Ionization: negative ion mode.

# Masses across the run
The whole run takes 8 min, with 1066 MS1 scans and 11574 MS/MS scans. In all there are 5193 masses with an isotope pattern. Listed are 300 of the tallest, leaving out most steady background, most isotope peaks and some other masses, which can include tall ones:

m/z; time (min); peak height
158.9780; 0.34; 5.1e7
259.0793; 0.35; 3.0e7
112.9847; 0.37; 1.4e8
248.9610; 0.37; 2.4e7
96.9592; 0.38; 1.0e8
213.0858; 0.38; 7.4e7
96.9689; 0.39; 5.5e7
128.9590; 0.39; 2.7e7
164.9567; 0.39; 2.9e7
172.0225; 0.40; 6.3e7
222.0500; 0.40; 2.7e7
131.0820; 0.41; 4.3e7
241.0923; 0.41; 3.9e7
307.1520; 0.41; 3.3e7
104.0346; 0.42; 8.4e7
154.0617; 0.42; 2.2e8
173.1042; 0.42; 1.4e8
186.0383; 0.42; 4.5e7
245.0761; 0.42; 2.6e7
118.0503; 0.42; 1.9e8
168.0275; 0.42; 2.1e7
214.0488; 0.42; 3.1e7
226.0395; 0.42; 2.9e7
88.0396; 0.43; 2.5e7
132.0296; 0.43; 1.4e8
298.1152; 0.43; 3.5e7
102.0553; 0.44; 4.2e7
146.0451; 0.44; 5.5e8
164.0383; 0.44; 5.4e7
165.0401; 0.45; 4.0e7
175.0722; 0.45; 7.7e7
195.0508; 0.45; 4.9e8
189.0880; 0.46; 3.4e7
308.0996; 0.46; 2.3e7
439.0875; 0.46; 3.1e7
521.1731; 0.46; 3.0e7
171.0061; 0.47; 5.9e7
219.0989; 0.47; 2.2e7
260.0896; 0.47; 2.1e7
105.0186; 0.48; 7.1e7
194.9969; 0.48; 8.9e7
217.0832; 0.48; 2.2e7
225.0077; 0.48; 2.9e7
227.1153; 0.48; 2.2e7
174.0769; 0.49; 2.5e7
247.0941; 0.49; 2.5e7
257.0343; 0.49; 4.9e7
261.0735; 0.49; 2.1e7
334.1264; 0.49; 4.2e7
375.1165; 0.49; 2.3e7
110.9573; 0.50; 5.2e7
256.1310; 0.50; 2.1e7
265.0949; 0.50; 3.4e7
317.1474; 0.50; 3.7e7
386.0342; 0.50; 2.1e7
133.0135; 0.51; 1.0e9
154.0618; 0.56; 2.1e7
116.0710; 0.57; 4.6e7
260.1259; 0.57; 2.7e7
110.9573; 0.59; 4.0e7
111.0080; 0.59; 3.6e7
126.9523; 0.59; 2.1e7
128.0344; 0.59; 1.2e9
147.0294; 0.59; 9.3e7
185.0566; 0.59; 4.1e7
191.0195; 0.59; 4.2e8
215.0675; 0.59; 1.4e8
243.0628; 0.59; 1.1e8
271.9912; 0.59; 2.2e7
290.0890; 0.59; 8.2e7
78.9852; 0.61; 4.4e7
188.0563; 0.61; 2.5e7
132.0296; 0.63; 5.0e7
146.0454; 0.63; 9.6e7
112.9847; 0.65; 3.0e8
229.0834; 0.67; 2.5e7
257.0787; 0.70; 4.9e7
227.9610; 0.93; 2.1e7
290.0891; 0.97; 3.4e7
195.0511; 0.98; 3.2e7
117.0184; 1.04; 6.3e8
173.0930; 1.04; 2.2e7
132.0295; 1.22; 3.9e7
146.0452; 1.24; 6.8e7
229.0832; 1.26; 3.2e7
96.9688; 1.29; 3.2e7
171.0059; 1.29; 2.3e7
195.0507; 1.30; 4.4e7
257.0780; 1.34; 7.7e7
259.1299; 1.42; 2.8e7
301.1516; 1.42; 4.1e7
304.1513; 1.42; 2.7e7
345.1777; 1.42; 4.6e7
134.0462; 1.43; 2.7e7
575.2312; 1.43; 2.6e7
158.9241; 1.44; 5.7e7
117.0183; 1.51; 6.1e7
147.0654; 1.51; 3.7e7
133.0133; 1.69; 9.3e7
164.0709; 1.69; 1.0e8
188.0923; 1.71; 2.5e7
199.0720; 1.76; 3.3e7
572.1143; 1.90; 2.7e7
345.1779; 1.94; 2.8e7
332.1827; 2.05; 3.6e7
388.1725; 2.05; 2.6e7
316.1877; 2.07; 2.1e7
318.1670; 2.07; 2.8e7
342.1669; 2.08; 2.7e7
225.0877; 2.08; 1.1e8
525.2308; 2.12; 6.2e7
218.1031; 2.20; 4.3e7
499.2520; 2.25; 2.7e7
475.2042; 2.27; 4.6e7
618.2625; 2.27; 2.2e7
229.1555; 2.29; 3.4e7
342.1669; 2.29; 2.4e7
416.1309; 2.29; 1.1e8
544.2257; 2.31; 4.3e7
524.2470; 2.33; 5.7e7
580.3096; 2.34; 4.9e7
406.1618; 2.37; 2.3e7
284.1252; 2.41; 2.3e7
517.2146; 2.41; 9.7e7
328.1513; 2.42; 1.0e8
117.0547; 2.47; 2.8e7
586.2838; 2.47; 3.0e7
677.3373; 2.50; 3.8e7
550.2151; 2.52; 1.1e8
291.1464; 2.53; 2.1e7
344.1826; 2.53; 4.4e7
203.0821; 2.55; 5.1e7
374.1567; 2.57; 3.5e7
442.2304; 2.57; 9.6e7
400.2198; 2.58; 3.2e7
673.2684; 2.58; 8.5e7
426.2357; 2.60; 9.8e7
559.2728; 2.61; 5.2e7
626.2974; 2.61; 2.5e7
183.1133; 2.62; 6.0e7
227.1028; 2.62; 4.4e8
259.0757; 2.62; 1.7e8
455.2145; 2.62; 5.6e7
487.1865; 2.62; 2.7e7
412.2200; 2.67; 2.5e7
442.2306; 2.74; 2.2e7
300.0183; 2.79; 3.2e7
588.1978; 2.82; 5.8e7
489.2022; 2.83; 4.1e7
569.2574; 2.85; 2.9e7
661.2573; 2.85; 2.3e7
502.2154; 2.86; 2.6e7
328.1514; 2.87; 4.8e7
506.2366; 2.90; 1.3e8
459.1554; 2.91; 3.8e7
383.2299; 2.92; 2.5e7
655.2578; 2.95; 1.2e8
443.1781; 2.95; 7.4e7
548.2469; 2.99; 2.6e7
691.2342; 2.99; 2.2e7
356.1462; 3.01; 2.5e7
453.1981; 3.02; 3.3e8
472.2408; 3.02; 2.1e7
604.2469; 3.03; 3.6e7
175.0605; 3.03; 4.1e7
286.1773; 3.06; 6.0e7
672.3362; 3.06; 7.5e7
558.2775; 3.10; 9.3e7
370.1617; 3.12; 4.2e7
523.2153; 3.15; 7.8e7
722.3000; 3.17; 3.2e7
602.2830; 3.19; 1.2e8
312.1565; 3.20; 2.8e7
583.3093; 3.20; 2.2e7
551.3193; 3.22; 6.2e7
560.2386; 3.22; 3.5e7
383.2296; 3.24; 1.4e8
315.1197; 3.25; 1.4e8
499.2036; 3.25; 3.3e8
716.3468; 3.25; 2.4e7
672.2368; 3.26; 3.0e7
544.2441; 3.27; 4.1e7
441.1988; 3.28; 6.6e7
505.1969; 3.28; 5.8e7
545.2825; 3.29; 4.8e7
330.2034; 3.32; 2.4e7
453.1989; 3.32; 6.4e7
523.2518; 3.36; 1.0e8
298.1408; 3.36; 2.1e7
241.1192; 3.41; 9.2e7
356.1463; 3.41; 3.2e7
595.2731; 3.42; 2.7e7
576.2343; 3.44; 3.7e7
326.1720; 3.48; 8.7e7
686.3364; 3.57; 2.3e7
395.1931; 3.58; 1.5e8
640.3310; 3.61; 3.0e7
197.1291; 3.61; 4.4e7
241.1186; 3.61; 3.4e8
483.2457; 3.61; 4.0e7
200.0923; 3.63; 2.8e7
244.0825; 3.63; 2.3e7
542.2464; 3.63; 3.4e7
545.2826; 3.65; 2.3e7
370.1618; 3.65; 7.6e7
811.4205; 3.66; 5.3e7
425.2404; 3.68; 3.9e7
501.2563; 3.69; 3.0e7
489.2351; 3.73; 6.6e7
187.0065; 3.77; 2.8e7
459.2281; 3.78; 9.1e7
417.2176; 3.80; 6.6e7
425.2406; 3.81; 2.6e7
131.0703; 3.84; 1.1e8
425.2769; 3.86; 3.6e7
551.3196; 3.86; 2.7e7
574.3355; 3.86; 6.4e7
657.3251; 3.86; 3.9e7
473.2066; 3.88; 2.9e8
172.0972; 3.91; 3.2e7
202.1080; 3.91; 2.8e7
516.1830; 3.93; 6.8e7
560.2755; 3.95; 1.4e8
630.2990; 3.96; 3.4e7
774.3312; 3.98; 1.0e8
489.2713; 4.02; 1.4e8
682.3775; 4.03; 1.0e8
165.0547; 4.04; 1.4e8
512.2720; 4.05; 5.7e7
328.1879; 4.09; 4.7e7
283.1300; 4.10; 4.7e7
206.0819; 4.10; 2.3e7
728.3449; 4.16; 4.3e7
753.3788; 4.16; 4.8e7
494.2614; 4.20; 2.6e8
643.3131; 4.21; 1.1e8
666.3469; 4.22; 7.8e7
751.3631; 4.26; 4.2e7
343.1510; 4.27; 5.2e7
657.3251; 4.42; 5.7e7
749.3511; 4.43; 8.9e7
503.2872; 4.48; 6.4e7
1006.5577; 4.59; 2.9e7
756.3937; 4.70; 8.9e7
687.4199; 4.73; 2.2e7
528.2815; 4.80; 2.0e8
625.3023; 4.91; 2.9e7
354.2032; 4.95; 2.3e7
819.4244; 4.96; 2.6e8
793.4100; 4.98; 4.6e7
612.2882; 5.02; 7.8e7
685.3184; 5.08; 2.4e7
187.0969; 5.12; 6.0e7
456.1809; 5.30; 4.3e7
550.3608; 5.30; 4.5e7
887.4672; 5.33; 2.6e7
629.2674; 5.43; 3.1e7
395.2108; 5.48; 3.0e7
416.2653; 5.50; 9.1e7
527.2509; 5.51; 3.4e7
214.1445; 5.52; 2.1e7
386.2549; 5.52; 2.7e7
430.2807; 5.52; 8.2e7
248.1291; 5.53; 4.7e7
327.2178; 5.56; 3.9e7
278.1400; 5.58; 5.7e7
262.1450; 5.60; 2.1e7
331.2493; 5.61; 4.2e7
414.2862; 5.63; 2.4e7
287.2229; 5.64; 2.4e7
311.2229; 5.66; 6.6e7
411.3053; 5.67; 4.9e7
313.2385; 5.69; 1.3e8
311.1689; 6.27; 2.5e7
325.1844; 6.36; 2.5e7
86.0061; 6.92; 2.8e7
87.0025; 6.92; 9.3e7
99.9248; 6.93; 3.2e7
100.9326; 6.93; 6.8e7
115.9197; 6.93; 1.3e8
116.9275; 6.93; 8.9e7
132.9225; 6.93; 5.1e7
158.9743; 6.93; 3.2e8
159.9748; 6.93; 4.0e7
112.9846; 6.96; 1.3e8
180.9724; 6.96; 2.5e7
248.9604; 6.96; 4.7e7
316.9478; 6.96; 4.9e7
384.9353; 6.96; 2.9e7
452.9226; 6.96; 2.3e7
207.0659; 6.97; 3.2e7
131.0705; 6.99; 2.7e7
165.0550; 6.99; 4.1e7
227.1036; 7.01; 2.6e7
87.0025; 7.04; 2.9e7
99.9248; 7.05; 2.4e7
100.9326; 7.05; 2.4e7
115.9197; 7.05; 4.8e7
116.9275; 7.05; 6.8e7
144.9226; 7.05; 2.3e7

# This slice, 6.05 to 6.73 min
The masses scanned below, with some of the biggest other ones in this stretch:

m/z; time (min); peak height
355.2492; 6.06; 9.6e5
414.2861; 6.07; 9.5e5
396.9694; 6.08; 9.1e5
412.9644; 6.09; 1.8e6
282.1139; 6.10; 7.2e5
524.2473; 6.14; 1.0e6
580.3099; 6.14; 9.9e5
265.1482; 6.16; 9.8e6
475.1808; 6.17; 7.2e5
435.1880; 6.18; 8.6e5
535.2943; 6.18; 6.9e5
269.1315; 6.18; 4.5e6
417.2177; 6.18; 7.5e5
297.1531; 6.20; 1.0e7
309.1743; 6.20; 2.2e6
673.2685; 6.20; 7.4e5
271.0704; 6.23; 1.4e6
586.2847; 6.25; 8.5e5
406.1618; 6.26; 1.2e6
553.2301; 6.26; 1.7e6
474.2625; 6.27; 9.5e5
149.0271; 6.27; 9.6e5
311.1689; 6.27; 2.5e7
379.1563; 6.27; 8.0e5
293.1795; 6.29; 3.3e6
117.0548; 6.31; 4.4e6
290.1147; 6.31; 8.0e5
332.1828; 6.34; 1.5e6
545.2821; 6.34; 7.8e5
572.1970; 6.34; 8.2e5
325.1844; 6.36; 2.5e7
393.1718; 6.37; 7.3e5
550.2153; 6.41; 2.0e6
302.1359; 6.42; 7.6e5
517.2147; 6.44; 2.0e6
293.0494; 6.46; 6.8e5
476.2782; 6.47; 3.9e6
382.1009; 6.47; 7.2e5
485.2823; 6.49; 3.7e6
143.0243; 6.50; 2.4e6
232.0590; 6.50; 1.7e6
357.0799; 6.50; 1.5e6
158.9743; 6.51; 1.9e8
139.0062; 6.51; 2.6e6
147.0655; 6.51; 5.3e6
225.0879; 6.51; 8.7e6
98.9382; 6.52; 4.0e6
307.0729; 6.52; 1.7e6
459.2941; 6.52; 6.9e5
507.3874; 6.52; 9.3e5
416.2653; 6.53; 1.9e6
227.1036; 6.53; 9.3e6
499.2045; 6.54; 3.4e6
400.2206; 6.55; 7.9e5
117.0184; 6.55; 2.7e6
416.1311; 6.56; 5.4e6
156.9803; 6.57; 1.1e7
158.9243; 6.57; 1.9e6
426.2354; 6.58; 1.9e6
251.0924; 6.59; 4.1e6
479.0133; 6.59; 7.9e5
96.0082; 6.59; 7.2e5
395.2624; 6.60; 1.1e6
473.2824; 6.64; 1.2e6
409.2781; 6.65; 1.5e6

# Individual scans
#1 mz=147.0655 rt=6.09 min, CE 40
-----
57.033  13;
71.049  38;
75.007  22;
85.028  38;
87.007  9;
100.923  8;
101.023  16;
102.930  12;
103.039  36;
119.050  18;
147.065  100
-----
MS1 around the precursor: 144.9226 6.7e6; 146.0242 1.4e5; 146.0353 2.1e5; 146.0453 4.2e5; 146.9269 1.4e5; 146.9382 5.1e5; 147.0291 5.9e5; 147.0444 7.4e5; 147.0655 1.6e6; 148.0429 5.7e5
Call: Ion formula C6H11O4-; adduct and structure open. Estimated probability 1.00.
Annotated peaks:
m/z 57.033 C3H5O-
m/z 71.049 C4H7O-
m/z 75.007 C2H3O3-
m/z 85.028 C4H5O2-
m/z 87.007 C3H3O3-
m/z 101.023 C4H5O3-
m/z 103.039 C4H7O3-
m/z 147.065 precursor

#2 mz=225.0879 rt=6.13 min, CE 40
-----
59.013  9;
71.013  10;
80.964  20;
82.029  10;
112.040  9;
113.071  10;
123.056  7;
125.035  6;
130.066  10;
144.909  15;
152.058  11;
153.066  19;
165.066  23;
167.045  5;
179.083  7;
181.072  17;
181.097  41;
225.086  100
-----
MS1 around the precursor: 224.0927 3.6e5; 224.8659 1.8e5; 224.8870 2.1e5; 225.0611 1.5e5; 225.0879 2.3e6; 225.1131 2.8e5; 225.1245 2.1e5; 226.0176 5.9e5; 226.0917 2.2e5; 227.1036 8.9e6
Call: Ion formula C10H13N2O4-; adduct and structure open. Estimated probability 0.98. Likely class: Carboxylic acids and derivatives.
Annotated peaks:
m/z 59.013 C2H3O2-
m/z 71.013 C3H3O2-
m/z 82.029 C4H4NO-
m/z 112.040 C5H6NO2-
m/z 113.071 C5H9N2O-
m/z 123.056 C6H7N2O-
m/z 125.035 C5H5N2O2-
m/z 130.066 C9H8N-
m/z 153.066 C7H9N2O2-
m/z 165.066 C8H9N2O2-
m/z 167.045 C7H7N2O3-
m/z 181.097 C9H13N2O2-
m/z 225.086 precursor

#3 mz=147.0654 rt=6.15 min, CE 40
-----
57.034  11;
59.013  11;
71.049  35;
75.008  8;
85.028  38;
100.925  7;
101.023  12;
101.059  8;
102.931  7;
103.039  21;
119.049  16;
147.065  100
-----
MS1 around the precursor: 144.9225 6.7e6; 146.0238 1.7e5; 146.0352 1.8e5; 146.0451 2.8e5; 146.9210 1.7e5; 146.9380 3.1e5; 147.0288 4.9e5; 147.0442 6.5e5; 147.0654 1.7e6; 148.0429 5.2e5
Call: Ion formula C6H11O4-; adduct and structure open. Estimated probability 1.00.
Annotated peaks:
m/z 57.034 C3H5O-
m/z 59.013 C2H3O2-
m/z 71.049 C4H7O-
m/z 75.008 C2H3O3-
m/z 85.028 C4H5O2-
m/z 101.023 C4H5O3-
m/z 101.059 C5H9O2-
m/z 103.039 C4H7O3-
m/z 147.065 precursor

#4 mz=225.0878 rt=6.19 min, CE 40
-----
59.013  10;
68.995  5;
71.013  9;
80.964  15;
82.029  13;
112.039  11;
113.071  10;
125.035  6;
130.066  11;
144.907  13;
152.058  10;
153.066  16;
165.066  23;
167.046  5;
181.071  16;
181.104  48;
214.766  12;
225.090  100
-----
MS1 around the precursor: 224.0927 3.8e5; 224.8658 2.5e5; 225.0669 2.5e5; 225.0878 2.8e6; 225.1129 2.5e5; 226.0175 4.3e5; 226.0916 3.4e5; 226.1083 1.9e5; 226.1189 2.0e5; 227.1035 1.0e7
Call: Losses from the precursor: C2H4O2 to 165.066. Low-mass fragments fit 113.071 C5H9N2O-, 112.039 C5H6NO2-, 71.013 C3H3O2-, 59.013 C2H3O2-. No confident formula. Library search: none.

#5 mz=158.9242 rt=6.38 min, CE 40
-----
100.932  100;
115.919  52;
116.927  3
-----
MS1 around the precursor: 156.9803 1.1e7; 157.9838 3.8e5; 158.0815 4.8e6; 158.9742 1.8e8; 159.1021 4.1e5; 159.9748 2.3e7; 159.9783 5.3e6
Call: Likely inorganic or metal-containing ion. Estimated probability 0.80. The spectrum may be mixed.

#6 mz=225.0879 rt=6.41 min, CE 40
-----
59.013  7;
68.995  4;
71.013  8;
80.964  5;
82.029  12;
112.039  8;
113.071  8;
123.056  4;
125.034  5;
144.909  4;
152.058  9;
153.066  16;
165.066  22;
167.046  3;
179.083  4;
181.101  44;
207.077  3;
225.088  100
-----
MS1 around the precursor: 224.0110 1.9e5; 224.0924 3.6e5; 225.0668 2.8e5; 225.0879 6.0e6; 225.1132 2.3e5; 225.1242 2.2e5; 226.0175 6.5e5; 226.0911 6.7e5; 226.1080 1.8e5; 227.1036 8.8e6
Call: Losses from the precursor: C2H4O2 to 165.066. Low-mass fragments fit 113.071 C5H9N2O-, 112.039 C5H6NO2-, 71.013 C3H3O2-, 59.013 C2H3O2-. No confident formula. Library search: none.

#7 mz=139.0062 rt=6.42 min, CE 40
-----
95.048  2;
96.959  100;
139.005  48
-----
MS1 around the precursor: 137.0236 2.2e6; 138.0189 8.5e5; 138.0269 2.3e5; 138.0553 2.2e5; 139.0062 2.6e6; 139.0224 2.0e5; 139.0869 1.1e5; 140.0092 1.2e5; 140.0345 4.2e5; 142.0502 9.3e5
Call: Likely formula C3H8O4S ([M-H]-, ion C3H7O4S-). This scan alone may not settle the call. Estimated probability 0.75.
Annotated peaks:
m/z 96.959 HO4S-
m/z 139.005 precursor

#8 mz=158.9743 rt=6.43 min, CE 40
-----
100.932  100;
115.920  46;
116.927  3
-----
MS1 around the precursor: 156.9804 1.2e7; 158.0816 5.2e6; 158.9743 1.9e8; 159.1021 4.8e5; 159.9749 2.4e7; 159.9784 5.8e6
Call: Likely inorganic or metal-containing ion. Estimated probability 0.80.

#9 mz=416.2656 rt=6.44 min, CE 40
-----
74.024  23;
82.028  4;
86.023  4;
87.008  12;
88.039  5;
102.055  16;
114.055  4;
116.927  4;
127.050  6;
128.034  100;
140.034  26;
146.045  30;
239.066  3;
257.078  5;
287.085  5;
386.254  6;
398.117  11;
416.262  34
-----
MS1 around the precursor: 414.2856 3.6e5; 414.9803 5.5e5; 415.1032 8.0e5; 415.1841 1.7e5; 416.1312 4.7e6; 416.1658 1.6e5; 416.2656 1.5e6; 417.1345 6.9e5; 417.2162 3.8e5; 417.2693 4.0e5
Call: Best ion formula, uncertain: C21H38NO7-. Estimated probability 0.68. The spectrum may be mixed.
Annotated peaks:
m/z 74.024 C2H4NO2-
m/z 87.008 C3H3O3-
m/z 88.039 C3H6NO2-
m/z 102.055 C4H8NO2-
m/z 128.034 C5H6NO3-
m/z 140.034 C6H6NO3-
m/z 146.045 C5H8NO4-
m/z 386.254 C20H36NO6-
m/z 416.262 precursor

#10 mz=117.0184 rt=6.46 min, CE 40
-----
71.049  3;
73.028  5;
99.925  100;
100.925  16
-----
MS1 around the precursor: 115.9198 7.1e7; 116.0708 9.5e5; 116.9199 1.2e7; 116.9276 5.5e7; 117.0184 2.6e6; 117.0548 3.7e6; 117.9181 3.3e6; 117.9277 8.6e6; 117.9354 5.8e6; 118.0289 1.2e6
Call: Ion formula C4H5O4-; adduct and structure open. The spectrum may be mixed.

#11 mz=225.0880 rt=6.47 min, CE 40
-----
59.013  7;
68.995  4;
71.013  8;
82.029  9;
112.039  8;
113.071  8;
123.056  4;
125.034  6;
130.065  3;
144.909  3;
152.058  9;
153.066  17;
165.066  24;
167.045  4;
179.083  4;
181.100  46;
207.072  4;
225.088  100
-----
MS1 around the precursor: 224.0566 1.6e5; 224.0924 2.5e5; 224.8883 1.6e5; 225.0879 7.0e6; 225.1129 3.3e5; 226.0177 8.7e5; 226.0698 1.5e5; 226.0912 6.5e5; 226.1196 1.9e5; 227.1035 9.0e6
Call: Ion formula C10H13N2O4-; adduct and structure open. Estimated probability 0.98. Likely class: Carboxylic acids and derivatives.
Annotated peaks:
m/z 59.013 C2H3O2-
m/z 71.013 C3H3O2-
m/z 82.029 C4H4NO-
m/z 112.039 C5H6NO2-
m/z 113.071 C5H9N2O-
m/z 123.056 C6H7N2O-
m/z 125.034 C5H5N2O2-
m/z 130.065 C9H8N-
m/z 153.066 C7H9N2O2-
m/z 165.066 C8H9N2O2-
m/z 167.045 C7H7N2O3-
m/z 225.088 precursor

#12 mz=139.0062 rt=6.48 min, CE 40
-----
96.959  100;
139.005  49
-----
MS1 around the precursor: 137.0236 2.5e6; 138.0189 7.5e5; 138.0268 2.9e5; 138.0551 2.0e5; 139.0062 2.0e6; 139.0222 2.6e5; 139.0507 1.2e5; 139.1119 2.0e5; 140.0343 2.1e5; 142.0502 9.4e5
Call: Likely formula C3H8O4S ([M-H]-, ion C3H7O4S-). Estimated probability 0.81.
Annotated peaks:
m/z 96.959 HO4S-
m/z 139.005 precursor

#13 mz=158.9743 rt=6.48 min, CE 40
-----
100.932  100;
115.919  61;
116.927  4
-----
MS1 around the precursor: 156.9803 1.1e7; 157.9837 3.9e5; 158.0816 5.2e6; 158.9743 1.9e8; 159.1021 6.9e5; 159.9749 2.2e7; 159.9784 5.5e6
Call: Likely inorganic or metal-containing ion. Estimated probability 0.80.

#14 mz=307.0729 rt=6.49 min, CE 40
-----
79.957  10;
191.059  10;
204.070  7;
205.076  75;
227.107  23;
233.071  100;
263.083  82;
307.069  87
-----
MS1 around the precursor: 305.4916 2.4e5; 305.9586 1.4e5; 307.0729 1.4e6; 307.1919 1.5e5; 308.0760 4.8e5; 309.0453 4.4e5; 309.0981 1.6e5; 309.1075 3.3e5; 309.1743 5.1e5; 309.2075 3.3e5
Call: Likely Flazin, O=C(O)c1cc2c([nH]c3ccccc32)c(-c2ccc(CO)o2)n1 (C17H12N2O4, [M-H]-). Estimated probability 0.74. Likely class: Harmala alkaloids.
Ranked candidates for C17H12N2O4 [M-H]-:
Flazin, O=C(O)c1cc2c([nH]c3ccccc32)c(-c2ccc(CO)o2)n1: 0.74
something else: 0.26
Annotated peaks:
m/z 191.059 C13H7N2-
m/z 205.076 C14H9N2-
m/z 233.071 C15H9N2O-
m/z 307.069 precursor

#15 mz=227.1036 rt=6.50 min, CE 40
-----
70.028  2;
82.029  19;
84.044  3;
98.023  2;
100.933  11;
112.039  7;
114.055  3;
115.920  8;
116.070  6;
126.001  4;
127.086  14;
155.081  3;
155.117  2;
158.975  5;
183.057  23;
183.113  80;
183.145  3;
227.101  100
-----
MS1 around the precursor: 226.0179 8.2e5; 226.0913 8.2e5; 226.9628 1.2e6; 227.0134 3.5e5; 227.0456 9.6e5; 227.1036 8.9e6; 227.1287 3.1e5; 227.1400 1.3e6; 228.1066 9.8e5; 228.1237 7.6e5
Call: [M-H]- of C10H16N2O4; probably Pyroglutamylvaline, CC(C)C(NC(=O)C1CCC(=O)N1)C(=O)O or a near isomer. Estimated probability 0.74. Likely class: Carboxylic acids and derivatives.
Annotated peaks:
m/z 82.029 C4H4NO-
m/z 112.039 C5H6NO2-
m/z 114.055 C5H8NO2-
m/z 116.070 C5H10NO2-
m/z 127.086 C6H11N2O-
m/z 183.113 C9H15N2O2-
m/z 227.101 precursor

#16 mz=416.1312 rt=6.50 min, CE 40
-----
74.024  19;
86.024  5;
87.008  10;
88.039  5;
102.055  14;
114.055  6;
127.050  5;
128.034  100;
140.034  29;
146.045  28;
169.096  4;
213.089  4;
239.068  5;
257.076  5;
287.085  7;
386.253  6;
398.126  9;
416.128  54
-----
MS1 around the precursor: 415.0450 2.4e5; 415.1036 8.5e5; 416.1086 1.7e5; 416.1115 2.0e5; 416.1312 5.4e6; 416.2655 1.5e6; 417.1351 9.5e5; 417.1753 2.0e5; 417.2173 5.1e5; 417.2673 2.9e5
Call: Likely formula C16H23N3O10 ([M-H]-, ion C16H22N3O10-). Estimated probability 0.84.
Annotated peaks:
m/z 74.024 C2H4NO2-
m/z 86.024 C3H4NO2-
m/z 87.008 C3H3O3-
m/z 88.039 C3H6NO2-
m/z 102.055 C4H8NO2-
m/z 114.055 C5H8NO2-
m/z 127.050 C5H7N2O2-
m/z 128.034 C5H6NO3-
m/z 140.034 C6H6NO3-
m/z 146.045 C5H8NO4-
m/z 257.076 C10H13N2O6-
m/z 287.085 C11H15N2O7-
m/z 416.128 precursor

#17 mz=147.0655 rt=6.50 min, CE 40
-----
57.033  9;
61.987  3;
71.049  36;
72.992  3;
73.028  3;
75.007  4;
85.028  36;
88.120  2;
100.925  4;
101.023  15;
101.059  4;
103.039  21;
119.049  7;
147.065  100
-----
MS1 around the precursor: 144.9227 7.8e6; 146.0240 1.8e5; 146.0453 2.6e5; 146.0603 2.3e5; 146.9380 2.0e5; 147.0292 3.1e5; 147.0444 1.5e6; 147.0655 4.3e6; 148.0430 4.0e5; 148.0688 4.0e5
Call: Ion formula C6H11O4-; adduct and structure open. Estimated probability 1.00.
Annotated peaks:
m/z 57.033 C3H5O-
m/z 71.049 C4H7O-
m/z 72.992 C2HO3-
m/z 73.028 C3H5O2-
m/z 75.007 C2H3O3-
m/z 85.028 C4H5O2-
m/z 101.023 C4H5O3-
m/z 101.059 C5H9O2-
m/z 103.039 C4H7O3-
m/z 147.065 precursor

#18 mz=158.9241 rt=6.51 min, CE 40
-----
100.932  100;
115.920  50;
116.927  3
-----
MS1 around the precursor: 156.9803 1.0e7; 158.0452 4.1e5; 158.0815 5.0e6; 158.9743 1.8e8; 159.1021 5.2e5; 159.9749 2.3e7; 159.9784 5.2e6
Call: Likely inorganic or metal-containing ion. Estimated probability 0.80. The spectrum may be mixed.

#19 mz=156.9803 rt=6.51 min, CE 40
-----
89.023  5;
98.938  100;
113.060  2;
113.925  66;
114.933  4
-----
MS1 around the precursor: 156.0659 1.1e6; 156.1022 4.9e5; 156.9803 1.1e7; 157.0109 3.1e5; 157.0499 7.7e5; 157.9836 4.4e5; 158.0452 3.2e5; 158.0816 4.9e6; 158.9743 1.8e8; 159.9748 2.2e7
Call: Likely inorganic or metal-containing ion. Estimated probability 0.80.

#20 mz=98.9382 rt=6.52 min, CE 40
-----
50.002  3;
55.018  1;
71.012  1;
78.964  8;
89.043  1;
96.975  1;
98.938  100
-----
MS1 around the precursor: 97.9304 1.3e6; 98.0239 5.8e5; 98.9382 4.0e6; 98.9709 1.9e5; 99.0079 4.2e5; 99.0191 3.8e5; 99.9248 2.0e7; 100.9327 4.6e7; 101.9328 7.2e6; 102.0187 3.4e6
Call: No confident formula. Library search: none.

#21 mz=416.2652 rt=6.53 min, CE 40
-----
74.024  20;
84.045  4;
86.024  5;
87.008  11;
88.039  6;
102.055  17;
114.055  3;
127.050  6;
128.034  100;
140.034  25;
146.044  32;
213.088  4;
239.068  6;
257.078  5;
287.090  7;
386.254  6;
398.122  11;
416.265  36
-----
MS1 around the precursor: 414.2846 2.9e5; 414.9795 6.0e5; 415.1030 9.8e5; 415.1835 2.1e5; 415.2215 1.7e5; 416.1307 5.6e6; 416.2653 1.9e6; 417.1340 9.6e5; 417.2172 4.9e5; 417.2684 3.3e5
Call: Best ion formula, uncertain: C21H38NO7-. Estimated probability 0.68. The spectrum may be mixed.
Annotated peaks:
m/z 74.024 C2H4NO2-
m/z 86.024 C3H4NO2-
m/z 87.008 C3H3O3-
m/z 88.039 C3H6NO2-
m/z 102.055 C4H8NO2-
m/z 128.034 C5H6NO3-
m/z 140.034 C6H6NO3-
m/z 146.044 C5H8NO4-
m/z 386.254 C20H36NO6-
m/z 416.265 precursor

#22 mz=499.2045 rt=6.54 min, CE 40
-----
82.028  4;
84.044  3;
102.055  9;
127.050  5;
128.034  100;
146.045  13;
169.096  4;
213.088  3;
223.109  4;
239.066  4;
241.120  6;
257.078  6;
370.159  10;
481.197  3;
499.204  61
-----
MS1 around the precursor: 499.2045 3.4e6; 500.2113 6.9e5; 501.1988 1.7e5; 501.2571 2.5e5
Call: Ion formula C21H31N4O10-; adduct and structure open. Estimated probability 0.95.
Annotated peaks:
m/z 82.028 C4H4NO-
m/z 102.055 C4H8NO2-
m/z 127.050 C5H7N2O2-
m/z 128.034 C5H6NO3-
m/z 146.045 C5H8NO4-
m/z 169.096 C8H13N2O2-
m/z 370.159 C16H24N3O7-
m/z 499.204 precursor

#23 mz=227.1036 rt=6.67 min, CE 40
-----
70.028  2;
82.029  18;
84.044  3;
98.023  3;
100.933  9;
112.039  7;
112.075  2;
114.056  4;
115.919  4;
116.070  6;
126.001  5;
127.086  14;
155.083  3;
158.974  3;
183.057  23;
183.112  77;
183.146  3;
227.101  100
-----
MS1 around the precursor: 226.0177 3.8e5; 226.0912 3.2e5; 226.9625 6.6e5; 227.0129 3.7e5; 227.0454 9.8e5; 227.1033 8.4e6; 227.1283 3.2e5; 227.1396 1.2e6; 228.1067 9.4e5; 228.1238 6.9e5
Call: [M-H]- of C10H16N2O4; probably Pyroglutamylvaline, CC(C)C(NC(=O)C1CCC(=O)N1)C(=O)O or a near isomer. Estimated probability 0.74. Likely class: Carboxylic acids and derivatives.
Annotated peaks:
m/z 82.029 C4H4NO-
m/z 98.023 C4H4NO2-
m/z 112.039 C5H6NO2-
m/z 114.056 C5H8NO2-
m/z 116.070 C5H10NO2-
m/z 127.086 C6H11N2O-
m/z 183.112 C9H15N2O2-
m/z 227.101 precursor

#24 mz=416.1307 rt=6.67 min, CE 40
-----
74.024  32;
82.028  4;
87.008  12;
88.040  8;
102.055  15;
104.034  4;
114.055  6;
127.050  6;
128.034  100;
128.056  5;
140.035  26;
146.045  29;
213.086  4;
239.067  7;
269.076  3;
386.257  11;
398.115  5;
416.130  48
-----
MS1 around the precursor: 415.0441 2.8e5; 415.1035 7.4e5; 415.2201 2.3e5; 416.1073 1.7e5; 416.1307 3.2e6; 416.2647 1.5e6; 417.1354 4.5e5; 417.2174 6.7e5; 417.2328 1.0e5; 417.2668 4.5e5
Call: Likely formula C16H23N3O10 ([M-H]-, ion C16H22N3O10-). Estimated probability 0.83.
Annotated peaks:
m/z 74.024 C2H4NO2-
m/z 87.008 C3H3O3-
m/z 88.040 C3H6NO2-
m/z 102.055 C4H8NO2-
m/z 114.055 C5H8NO2-
m/z 127.050 C5H7N2O2-
m/z 128.034 C5H6NO3-
m/z 140.035 C6H6NO3-
m/z 146.045 C5H8NO4-
m/z 239.067 C10H11N2O5-
m/z 398.115 C16H20N3O9-
m/z 416.130 precursor

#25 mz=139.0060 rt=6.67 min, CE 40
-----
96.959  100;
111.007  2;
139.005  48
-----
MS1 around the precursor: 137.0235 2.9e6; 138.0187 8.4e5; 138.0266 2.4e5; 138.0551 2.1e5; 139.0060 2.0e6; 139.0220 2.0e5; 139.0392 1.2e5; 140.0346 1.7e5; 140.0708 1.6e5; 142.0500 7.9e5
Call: Likely formula C3H8O4S ([M-H]-, ion C3H7O4S-). Estimated probability 0.81.
Annotated peaks:
m/z 96.959 HO4S-
m/z 139.005 precursor

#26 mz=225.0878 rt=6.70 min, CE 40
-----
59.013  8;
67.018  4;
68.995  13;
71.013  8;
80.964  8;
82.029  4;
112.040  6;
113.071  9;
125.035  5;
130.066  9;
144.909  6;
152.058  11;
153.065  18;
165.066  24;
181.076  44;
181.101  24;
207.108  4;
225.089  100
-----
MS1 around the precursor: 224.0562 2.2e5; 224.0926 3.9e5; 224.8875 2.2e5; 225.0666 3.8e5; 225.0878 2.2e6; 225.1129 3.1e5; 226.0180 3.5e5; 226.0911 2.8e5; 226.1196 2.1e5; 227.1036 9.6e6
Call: Losses from the precursor: C2H4O2 to 165.066. Low-mass fragments fit 113.071 C5H9N2O-, 112.040 C5H6NO2-, 71.013 C3H3O2-, 59.013 C2H3O2-. No confident formula. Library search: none.

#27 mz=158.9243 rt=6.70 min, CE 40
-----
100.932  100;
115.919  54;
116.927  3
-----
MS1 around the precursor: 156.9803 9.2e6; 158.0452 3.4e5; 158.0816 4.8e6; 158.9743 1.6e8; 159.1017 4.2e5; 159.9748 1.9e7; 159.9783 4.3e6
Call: Likely inorganic or metal-containing ion. Estimated probability 0.80. The spectrum may be mixed.

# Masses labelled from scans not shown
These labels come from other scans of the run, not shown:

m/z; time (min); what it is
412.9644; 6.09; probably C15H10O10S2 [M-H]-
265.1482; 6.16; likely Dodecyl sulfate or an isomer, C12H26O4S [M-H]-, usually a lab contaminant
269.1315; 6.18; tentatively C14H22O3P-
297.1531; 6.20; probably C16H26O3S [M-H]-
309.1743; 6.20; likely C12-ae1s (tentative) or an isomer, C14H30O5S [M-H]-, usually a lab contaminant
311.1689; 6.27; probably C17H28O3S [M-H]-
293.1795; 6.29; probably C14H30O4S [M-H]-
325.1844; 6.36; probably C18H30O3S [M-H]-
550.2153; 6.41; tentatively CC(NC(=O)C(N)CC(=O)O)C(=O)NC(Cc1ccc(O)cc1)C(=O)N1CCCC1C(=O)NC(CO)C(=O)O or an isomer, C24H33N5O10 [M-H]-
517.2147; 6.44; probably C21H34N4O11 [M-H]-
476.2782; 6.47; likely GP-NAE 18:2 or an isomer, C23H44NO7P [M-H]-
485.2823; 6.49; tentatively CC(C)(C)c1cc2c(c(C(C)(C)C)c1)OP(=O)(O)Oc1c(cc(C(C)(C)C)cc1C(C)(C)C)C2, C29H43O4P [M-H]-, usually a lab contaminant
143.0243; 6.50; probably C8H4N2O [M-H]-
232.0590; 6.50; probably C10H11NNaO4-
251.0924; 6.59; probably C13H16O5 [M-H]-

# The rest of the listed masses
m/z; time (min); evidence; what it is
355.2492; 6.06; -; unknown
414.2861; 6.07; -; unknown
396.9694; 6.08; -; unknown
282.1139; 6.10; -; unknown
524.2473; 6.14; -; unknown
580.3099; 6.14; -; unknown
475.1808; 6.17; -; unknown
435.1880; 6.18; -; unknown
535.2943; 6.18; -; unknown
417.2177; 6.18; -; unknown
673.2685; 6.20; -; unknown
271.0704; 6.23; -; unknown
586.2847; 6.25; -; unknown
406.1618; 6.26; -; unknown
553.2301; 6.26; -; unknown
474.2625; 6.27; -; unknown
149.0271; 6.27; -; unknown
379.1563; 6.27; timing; probably [M-H+HCOONa]- of the molecule that gives 311.1689 (C17H28O3S)
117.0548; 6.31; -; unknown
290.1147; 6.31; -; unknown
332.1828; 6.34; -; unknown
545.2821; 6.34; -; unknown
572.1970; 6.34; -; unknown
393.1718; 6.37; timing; probably [M-H+HCOONa]- of the molecule that gives 325.1844 (C18H30O3S)
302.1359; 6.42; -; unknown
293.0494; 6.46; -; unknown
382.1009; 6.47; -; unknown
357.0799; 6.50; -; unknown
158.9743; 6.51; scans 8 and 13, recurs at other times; probably an inorganic or metal-containing ion (perhaps background, or a peak's tail)
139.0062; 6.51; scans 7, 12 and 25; probably C3H8O4S [M-H]-
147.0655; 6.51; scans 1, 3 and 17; C6H11O4-
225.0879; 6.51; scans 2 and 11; C10H13N2O4-
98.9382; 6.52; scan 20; unknown
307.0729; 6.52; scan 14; likely Flazin, C17H12N2O4 [M-H]-
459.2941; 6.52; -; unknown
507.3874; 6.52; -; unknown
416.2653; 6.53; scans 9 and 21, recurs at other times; tentatively C21H38NO7- (the spectrum may be mixed) (perhaps background, or a peak's tail)
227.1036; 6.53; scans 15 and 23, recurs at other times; likely Pyroglutamylvaline or an isomer, C10H16N2O4 [M-H]- (perhaps background, or a peak's tail)
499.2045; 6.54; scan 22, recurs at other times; C21H31N4O10- (perhaps background, or a peak's tail)
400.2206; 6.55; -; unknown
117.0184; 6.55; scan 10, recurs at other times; probably C4H5O4- (the spectrum may be mixed) (perhaps background, or a peak's tail)
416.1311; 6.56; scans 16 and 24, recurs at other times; probably C16H23N3O10 [M-H]- (perhaps background, or a peak's tail)
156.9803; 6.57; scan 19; probably an inorganic or metal-containing ion
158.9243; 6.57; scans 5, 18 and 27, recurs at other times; probably an inorganic or metal-containing ion (perhaps background, or a peak's tail)
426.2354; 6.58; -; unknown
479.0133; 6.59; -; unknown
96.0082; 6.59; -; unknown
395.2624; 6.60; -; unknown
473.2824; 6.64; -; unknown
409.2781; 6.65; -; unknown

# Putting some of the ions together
- At 6.27 min, 2 masses probably come from one molecule, C17H28O3S: 311.1689 [M-H]- and 379.1563 [M-H+HCOONa]-.
- At 6.36 min, 2 masses probably come from one molecule, C18H30O3S: 325.1844 [M-H]- and 393.1718 [M-H+HCOONa]-.